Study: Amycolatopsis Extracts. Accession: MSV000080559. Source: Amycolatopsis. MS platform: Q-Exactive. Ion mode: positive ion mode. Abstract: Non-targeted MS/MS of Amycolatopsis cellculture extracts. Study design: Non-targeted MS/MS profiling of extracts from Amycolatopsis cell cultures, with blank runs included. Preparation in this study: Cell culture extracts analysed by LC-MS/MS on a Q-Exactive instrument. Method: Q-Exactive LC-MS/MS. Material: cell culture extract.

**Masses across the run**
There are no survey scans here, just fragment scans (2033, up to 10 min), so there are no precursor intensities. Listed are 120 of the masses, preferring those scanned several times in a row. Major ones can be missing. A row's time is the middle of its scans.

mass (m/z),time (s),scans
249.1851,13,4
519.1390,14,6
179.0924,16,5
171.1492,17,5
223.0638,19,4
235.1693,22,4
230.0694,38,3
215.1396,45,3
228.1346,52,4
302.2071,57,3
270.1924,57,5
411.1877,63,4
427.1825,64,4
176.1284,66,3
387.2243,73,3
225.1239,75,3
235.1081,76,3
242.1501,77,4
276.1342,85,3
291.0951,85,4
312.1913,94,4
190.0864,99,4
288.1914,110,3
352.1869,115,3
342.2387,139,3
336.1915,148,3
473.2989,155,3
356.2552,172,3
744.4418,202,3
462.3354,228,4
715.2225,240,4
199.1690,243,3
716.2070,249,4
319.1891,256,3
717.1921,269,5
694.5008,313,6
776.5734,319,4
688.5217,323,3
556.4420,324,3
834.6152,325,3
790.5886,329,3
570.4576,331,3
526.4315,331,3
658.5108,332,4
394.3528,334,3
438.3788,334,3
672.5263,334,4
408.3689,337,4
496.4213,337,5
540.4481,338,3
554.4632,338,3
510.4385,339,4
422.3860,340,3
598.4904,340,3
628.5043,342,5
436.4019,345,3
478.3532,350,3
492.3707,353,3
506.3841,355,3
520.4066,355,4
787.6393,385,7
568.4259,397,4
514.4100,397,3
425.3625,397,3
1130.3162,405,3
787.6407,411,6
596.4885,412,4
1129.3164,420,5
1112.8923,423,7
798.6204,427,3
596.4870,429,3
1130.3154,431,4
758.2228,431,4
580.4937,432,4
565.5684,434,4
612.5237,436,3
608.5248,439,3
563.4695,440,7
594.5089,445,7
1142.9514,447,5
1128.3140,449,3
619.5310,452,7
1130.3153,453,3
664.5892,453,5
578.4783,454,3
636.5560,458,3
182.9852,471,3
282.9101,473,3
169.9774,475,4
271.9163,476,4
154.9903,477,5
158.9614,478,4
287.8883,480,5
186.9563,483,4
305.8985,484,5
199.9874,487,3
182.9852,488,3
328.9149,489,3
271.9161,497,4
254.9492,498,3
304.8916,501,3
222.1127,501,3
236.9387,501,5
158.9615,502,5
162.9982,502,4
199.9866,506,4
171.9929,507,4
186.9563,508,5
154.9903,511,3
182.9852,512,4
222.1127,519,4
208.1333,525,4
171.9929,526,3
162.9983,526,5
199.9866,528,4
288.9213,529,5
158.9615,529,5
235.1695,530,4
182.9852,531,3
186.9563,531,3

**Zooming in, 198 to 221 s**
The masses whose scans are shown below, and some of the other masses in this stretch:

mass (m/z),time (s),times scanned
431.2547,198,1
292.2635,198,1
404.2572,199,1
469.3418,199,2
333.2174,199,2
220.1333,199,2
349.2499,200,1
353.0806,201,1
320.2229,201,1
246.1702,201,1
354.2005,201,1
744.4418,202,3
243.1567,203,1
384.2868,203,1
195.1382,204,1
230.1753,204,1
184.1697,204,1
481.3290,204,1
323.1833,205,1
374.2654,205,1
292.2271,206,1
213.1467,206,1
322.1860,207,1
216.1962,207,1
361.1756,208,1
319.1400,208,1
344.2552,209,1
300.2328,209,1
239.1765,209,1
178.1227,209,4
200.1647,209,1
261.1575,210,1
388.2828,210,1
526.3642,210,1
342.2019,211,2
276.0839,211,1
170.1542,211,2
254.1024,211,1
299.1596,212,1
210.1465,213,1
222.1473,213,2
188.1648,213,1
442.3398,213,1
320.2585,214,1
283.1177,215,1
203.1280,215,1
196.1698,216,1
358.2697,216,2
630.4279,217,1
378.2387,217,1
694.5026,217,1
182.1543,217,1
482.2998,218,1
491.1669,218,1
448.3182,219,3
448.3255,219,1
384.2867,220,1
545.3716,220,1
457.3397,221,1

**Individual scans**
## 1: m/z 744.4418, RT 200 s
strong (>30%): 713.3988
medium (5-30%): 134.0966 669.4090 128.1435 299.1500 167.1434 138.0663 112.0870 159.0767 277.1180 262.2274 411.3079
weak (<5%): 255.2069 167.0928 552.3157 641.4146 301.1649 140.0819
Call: Neutral losses: CH5N to 713.3988, C2H5NO2 to 669.4090. By mass alone: 167.1434 C11H19O+, 159.0767 C6H11N2O3+, 134.0966 C9H12N+, 128.1435 C8H18N+. No formula scored well. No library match.

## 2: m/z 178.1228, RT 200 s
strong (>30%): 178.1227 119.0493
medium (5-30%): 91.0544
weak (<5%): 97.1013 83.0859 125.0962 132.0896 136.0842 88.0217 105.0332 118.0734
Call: Composition C11H16NO+; not identified further.
Ranked candidates for C11H16NO [M]+: trimethyl(phenacyl)azanium, C[N+](C)(C)CC(=O)c1ccccc1, p=0.31; not listed, p=0.69
Peaks: 83.0859: C6H11+; 91.0544: C7H7+; 97.1013: C7H13+; 119.0493: C8H7O+; 125.0962: C8H13O+; 178.1227: C11H16NO+ precursor

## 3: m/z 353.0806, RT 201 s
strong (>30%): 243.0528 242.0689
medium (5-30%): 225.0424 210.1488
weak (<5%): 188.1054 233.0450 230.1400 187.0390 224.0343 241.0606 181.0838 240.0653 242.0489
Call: Tentative formulas, best first: C15H17N2O6S+, score 0.70. If right, neutral C15H16N2O6S, [M+H]+. Assuming C15H17N2O6S+: fragment formulas: 233.0450 C12H9O5+, 225.0424 C7H13O6S+. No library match.

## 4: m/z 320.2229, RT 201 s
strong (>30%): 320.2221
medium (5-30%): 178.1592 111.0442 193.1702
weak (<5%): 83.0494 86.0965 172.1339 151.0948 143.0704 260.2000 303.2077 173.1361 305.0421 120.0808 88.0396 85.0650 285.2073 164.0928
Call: C19H30NO3+; most likely C19H29NO3 as [M+H]+. No structure assigned.
Peaks: 83.0494: C5H7O+; 85.0650: C5H9O+; 86.0965: C5H12N+; 88.0396: C3H6NO2+; 111.0442: C6H7O2+; 120.0808: C8H10N+; 143.0704: C7H11O3+; 172.1339: C9H18NO2+; 178.1592: C12H20N+; 260.2000: C17H26NO+; 320.2221: C19H30NO3+ precursor

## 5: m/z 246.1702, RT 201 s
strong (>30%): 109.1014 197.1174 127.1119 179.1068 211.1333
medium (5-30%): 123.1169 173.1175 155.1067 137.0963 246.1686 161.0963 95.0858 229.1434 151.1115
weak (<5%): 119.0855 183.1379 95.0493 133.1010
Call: Composition C12H24NO4+; not identified further. Class: Keto acids and derivatives.
Peaks: 95.0493: C6H7O+; 95.0858: C7H11+; 109.1014: C8H13+; 119.0855: C9H11+; 123.1169: C9H15+; 127.1119: C8H15O+; 137.0963: C9H13O+; 151.1115: C10H15O+; 155.1067: C9H15O2+; 161.0963: C11H13O+; 173.1175: C9H17O3+; 179.1068: C11H15O2+; 183.1379: C11H19O2+; 197.1174: C11H17O3+; 211.1333: C12H19O3+; 229.1434: C12H21O4+; 246.1686: C12H24NO4+ precursor

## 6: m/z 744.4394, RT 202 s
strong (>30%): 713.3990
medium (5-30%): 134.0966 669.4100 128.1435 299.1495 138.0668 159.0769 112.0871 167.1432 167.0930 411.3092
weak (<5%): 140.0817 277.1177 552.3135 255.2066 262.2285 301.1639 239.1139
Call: Neutral losses: CH5N to 713.3990, C2H5NO2 to 669.4100. By mass alone: 134.0966 C9H12N+, 128.1435 C8H18N+. No formula scored well. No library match.

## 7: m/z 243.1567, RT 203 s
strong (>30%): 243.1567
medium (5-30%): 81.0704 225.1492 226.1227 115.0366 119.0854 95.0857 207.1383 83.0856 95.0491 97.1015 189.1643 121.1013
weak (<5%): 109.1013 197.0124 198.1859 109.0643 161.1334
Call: No formula scored well. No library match.

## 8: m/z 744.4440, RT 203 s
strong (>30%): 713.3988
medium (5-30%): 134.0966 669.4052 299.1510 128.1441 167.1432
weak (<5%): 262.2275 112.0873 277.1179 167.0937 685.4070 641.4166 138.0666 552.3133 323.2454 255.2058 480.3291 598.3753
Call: By mass alone: 134.0966 C9H12N+, 128.1441 C8H18N+. No formula scored well. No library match.

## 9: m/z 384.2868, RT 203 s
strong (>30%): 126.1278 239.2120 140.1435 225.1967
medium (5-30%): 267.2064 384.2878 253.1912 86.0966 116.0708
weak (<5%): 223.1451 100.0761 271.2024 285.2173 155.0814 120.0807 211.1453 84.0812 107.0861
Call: C20H38N3O4+; most likely C20H37N3O4 as [M+H]+. No structure assigned. Class: Carboxylic acids and derivatives.
Peaks: 86.0966: C5H12N+; 116.0708: C5H10NO2+; 126.1278: C8H16N+; 140.1435: C9H18N+; 225.1967: C13H25N2O+; 239.2120: C14H27N2O+; 253.1912: C14H25N2O2+; 267.2064: C15H27N2O2+; 384.2878: C20H38N3O4+ precursor

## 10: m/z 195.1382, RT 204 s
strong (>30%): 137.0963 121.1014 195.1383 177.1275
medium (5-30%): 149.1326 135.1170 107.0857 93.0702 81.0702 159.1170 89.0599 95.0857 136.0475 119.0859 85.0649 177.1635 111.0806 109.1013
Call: Composition C12H19O2+; not identified further.
Peaks: 81.0702: C6H9+; 85.0649: C5H9O+; 93.0702: C7H9+; 95.0857: C7H11+; 107.0857: C8H11+; 109.1013: C8H13+; 111.0806: C7H11O+; 119.0859: C9H11+; 121.1014: C9H13+; 135.1170: C10H15+; 137.0963: C9H13O+; 149.1326: C11H17+; 159.1170: C12H15+; 177.1275: C12H17O+; 195.1383: C12H19O2+ precursor

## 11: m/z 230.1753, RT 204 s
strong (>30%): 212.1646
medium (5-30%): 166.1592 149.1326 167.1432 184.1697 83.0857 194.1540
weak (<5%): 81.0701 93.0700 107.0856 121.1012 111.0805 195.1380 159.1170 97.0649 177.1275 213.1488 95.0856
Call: C12H24NO3+; most likely C12H23NO3 as [M+H]+. No structure assigned. Class: Fatty Acyls.
Ranked candidates for C12H23NO3 [M+H]+: 12-amino-12-oxododecanoic acid, NC(=O)CCCCCCCCCCC(=O)O (in silico), p=0.21; not listed, p=0.79
Peaks: 81.0701: C6H9+; 83.0857: C6H11+; 93.0700: C7H9+; 149.1326: C11H17+; 166.1592: C11H20N+; 167.1432: C11H19O+; 184.1697: C11H22NO+; 194.1540: C12H20NO+; 212.1646: C12H22NO2+

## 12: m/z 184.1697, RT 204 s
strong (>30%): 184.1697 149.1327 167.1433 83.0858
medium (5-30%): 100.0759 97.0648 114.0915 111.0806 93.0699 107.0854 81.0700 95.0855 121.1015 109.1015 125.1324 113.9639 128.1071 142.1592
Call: Composition C11H22NO+; not identified further.
Peaks: 81.0700: C6H9+; 83.0858: C6H11+; 93.0699: C7H9+; 95.0855: C7H11+; 97.0648: C6H9O+; 100.0759: C5H10NO+; 107.0854: C8H11+; 109.1015: C8H13+; 111.0806: C7H11O+; 114.0915: C6H12NO+; 121.1015: C9H13+; 125.1324: C9H17+; 128.1071: C7H14NO+; 142.1592: C9H20N+; 149.1327: C11H17+; 167.1433: C11H19O+; 184.1697: C11H22NO+ precursor

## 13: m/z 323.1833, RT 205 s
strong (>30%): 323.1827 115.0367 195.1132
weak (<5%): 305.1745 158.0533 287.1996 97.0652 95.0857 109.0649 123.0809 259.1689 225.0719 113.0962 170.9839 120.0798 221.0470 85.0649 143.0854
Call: No formula scored well. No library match.

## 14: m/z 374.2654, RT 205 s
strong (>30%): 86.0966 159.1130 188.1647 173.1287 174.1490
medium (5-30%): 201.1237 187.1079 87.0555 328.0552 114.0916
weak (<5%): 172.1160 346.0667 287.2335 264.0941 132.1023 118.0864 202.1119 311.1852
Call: Best ion formula, uncertain: C18H36N3O5+.
Peaks: 86.0966: C5H12N+; 87.0555: C3H7N2O+; 114.0916: C6H12NO+; 159.1130: C7H15N2O2+; 173.1287: C8H17N2O2+; 174.1490: C9H20NO2+; 187.1079: C8H15N2O3+; 188.1647: C10H22NO2+; 201.1237: C9H17N2O3+

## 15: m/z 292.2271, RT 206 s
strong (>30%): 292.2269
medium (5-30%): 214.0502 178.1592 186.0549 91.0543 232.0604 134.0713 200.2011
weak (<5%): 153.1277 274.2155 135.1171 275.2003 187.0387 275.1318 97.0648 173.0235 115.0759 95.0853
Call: Composition C18H30NO2+; not identified further.

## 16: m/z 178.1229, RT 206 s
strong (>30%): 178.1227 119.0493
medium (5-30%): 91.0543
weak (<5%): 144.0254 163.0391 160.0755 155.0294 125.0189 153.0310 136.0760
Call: Composition C11H16NO+; not identified further.
Ranked candidates for C11H16NO [M]+: [(E)-2-(4-hydroxyphenyl)ethenyl]-trimethylazanium, C[N+](C)(C)C=Cc1ccc(O)cc1, p=0.12; trimethyl(phenacyl)azanium, C[N+](C)(C)CC(=O)c1ccccc1, p=0.10; trimethyl-(4-methylbenzoyl)azanium, Cc1ccc(C(=O)[N+](C)(C)C)cc1, p=0.06; (2-formylphenyl)methyl-trimethylazanium, C[N+](C)(C)Cc1ccccc1C=O, p=0.05; not listed, p=0.67
Peaks: 91.0543: C7H7+; 119.0493: C8H7O+; 178.1227: C11H16NO+ precursor

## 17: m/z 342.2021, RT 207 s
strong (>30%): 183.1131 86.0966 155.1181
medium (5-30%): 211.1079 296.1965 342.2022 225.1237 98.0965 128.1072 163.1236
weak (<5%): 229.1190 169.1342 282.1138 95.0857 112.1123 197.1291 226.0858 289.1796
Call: Composition C16H28N3O5+; not identified further.
Peaks: 86.0966: C5H12N+; 98.0965: C6H12N+; 128.1072: C7H14NO+; 155.1181: C8H15N2O+; 163.1236: C10H15N2+; 183.1131: C9H15N2O2+; 211.1079: C10H15N2O3+; 225.1237: C11H17N2O3+; 296.1965: C15H26N3O3+; 342.2022: C16H28N3O5+ precursor

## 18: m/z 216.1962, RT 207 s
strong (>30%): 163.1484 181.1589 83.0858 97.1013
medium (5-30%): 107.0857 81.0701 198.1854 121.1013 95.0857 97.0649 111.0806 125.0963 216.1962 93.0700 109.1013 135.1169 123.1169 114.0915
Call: Composition C12H26NO2+; not identified further.
Peaks: 81.0701: C6H9+; 83.0858: C6H11+; 93.0700: C7H9+; 95.0857: C7H11+; 97.0649: C6H9O+; 97.1013: C7H13+; 107.0857: C8H11+; 109.1013: C8H13+; 111.0806: C7H11O+; 114.0915: C6H12NO+; 121.1013: C9H13+; 123.1169: C9H15+; 135.1169: C10H15+; 163.1484: C12H19+; 181.1589: C12H21O+; 198.1854: C12H24NO+; 216.1962: C12H26NO2+ precursor

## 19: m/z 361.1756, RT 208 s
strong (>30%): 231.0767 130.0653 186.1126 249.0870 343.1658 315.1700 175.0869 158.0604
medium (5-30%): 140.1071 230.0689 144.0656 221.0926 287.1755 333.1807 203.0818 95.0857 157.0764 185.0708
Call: C19H25N2O5+; most likely C19H24N2O5 as [M+H]+. No structure assigned.
Peaks: 95.0857: C7H11+; 130.0653: C9H8N+; 140.1071: C8H14NO+; 144.0656: C6H10NO3+; 157.0764: C10H9N2+; 158.0604: C10H8NO+; 175.0869: C10H11N2O+; 185.0708: C11H9N2O+; 186.1126: C9H16NO3+; 203.0818: C11H11N2O2+; 221.0926: C11H13N2O3+; 230.0689: C12H10N2O3+•; 231.0767: C12H11N2O3+; 249.0870: C12H13N2O4+; 287.1755: C17H23N2O2+; 315.1700: C18H23N2O3+; 333.1807: C18H25N2O4+; 343.1658: C19H23N2O4+

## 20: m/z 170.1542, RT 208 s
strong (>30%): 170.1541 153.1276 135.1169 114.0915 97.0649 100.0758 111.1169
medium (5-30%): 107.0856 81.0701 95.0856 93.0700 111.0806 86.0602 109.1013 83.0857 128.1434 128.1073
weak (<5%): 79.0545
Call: Composition C10H20NO+; not identified further.
Peaks: 79.0545: C6H7+; 81.0701: C6H9+; 83.0857: C6H11+; 86.0602: C4H8NO+; 93.0700: C7H9+; 95.0856: C7H11+; 97.0649: C6H9O+; 100.0758: C5H10NO+; 107.0856: C8H11+; 109.1013: C8H13+; 111.0806: C7H11O+; 111.1169: C8H15+; 114.0915: C6H12NO+; 128.1073: C7H14NO+; 128.1434: C8H18N+; 135.1169: C10H15+; 153.1276: C10H17O+; 170.1541: C10H20NO+ precursor

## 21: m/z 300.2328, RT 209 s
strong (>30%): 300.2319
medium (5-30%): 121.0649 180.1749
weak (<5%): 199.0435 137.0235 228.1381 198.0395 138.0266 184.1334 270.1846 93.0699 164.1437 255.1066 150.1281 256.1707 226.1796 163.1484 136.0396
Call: Composition C20H30NO+; not identified further.
Peaks: 93.0699: C7H9+; 121.0649: C8H9O+; 150.1281: C10H16N+; 163.1484: C12H19+; 164.1437: C11H18N+; 180.1749: C12H22N+; 228.1381: C15H18NO+; 256.1707: C17H22NO+; 270.1846: C18H24NO+; 300.2319: C20H30NO+ precursor

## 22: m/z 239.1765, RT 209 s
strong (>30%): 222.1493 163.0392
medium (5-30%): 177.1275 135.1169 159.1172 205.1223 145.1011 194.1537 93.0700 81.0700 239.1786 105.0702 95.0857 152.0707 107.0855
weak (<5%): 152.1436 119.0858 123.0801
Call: Neutral losses: NH3 to 222.1493. By mass alone: 159.1172 C12H15+, 145.1011 C11H13+, 135.1169 C10H15+, 107.0855 C8H11+, 105.0702 C8H9+, 95.0857 C7H11+, 93.0700 C7H9+, 81.0700 C6H9+. No formula scored well. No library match.

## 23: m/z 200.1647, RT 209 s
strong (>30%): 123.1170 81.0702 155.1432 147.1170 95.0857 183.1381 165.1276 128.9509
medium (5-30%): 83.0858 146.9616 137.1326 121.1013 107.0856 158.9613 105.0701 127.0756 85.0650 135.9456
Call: Composition C11H22NO2+; not identified further.
Peaks: 81.0702: C6H9+; 83.0858: C6H11+; 85.0650: C5H9O+; 95.0857: C7H11+; 105.0701: C8H9+; 107.0856: C8H11+; 121.1013: C9H13+; 123.1170: C9H15+; 127.0756: C7H11O2+; 137.1326: C10H17+; 147.1170: C11H15+; 155.1432: C10H19O+; 165.1276: C11H17O+; 183.1381: C11H19O2+

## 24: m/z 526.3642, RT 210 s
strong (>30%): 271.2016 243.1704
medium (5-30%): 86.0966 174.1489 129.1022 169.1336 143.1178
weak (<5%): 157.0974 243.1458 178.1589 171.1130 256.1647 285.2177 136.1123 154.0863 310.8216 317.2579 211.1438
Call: By mass alone: 86.0966 C5H12N+. Tentative formulas, best first: C31H48N3O4+, score 0.14. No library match.

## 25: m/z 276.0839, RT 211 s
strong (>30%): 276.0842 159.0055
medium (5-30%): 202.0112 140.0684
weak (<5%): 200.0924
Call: C12H15NNaO5+; most likely C12H15NO5 as [M+Na]+. No structure assigned.
Ranked candidates for C12H15NO5 [M+Na]+: 2-[(2,4-dihydroxybenzoyl)amino]-3-methylbutanoic acid, CC(C)C(NC(=O)c1ccc(O)cc1O)C(=O)O, p=0.13; not listed, p=0.87
Peaks: 140.0684: C5H11NNaO2+; 159.0055: C7H4NaO3+; 202.0112: C8H5NNaO4+; 276.0842: C12H15NNaO5+ precursor

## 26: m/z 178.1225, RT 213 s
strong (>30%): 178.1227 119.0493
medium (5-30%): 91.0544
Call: Composition C11H16NO+; not identified further.
Peaks: 91.0544: C7H7+; 119.0493: C8H7O+; 178.1227: C11H16NO+ precursor

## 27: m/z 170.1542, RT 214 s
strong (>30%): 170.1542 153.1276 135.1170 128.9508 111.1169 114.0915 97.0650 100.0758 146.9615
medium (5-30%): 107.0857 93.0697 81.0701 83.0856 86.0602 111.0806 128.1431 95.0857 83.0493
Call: Composition C10H20NO+; not identified further.
Peaks: 81.0701: C6H9+; 83.0493: C5H7O+; 83.0856: C6H11+; 86.0602: C4H8NO+; 93.0697: C7H9+; 95.0857: C7H11+; 97.0650: C6H9O+; 100.0758: C5H10NO+; 107.0857: C8H11+; 111.0806: C7H11O+; 111.1169: C8H15+; 114.0915: C6H12NO+; 128.1431: C8H18N+; 135.1170: C10H15+; 153.1276: C10H17O+; 170.1542: C10H20NO+ precursor

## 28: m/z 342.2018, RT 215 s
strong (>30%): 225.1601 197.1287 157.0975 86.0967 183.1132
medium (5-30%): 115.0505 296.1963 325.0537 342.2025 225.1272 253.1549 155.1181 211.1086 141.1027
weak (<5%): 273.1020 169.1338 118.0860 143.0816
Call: Composition C16H28N3O5+; not identified further.
Peaks: 86.0967: C5H12N+; 115.0505: C4H7N2O2+; 141.1027: C7H13N2O+; 155.1181: C8H15N2O+; 157.0975: C7H13N2O2+; 169.1338: C9H17N2O+; 183.1132: C9H15N2O2+; 197.1287: C10H17N2O2+; 211.1086: C10H15N2O3+; 225.1272: C14H15N3+•; 225.1601: C12H21N2O2+; 253.1549: C13H21N2O3+; 296.1963: C15H26N3O3+; 342.2025: C16H28N3O5+ precursor

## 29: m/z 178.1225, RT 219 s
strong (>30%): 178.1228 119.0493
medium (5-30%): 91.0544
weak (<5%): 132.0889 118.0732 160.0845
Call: Composition C11H16NO+; not identified further.
Peaks: 91.0544: C7H7+; 119.0493: C8H7O+; 178.1228: C11H16NO+ precursor

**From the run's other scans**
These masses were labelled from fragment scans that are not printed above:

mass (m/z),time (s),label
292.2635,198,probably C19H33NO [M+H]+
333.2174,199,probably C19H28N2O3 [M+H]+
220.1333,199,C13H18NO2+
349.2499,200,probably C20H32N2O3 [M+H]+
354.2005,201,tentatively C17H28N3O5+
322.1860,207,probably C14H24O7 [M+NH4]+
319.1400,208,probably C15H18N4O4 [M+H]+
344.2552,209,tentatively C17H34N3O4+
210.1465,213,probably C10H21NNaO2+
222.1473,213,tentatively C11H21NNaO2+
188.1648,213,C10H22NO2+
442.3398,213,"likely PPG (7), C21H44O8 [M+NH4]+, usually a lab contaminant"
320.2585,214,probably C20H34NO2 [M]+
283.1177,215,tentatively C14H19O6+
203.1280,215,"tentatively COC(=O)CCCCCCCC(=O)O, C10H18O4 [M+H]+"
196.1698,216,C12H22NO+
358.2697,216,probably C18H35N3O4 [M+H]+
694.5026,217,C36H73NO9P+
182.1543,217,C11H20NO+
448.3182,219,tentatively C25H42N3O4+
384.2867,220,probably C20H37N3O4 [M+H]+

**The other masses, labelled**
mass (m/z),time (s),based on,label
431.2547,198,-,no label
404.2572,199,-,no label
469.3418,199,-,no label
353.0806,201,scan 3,no label
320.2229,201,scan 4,probably C19H29NO3 [M+H]+
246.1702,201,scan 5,C12H24NO4+
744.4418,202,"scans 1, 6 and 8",no label
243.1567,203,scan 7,no label
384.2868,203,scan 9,probably C20H37N3O4 [M+H]+
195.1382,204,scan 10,C12H19O2+
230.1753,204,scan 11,probably C12H23NO3 [M+H]+
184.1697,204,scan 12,C11H22NO+
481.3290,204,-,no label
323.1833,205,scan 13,no label
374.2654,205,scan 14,tentatively C18H36N3O5+
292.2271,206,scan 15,probably C18H30NO2+
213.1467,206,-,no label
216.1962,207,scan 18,C12H26NO2+
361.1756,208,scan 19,probably C19H24N2O5 [M+H]+
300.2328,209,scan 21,C20H30NO+
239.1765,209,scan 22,no label
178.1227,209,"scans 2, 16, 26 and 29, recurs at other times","C11H16NO+ (perhaps background, or a peak's tail)"
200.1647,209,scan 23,C11H22NO2+
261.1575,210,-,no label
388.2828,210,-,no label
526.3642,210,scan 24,no label
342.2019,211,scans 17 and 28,C16H28N3O5+
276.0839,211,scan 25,probably C12H15NO5 [M+Na]+
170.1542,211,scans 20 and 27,C10H20NO+
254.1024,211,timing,probably [M+H]+ of the molecule that gives 276.0839 (C12H15NO5)
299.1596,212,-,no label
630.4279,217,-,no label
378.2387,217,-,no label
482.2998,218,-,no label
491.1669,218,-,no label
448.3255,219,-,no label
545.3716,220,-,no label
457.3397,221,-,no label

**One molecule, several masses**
- At 211 s, 2 masses probably come from one molecule, C12H15NO5: 276.0839 [M+Na]+ and 254.1024 [M+H]+.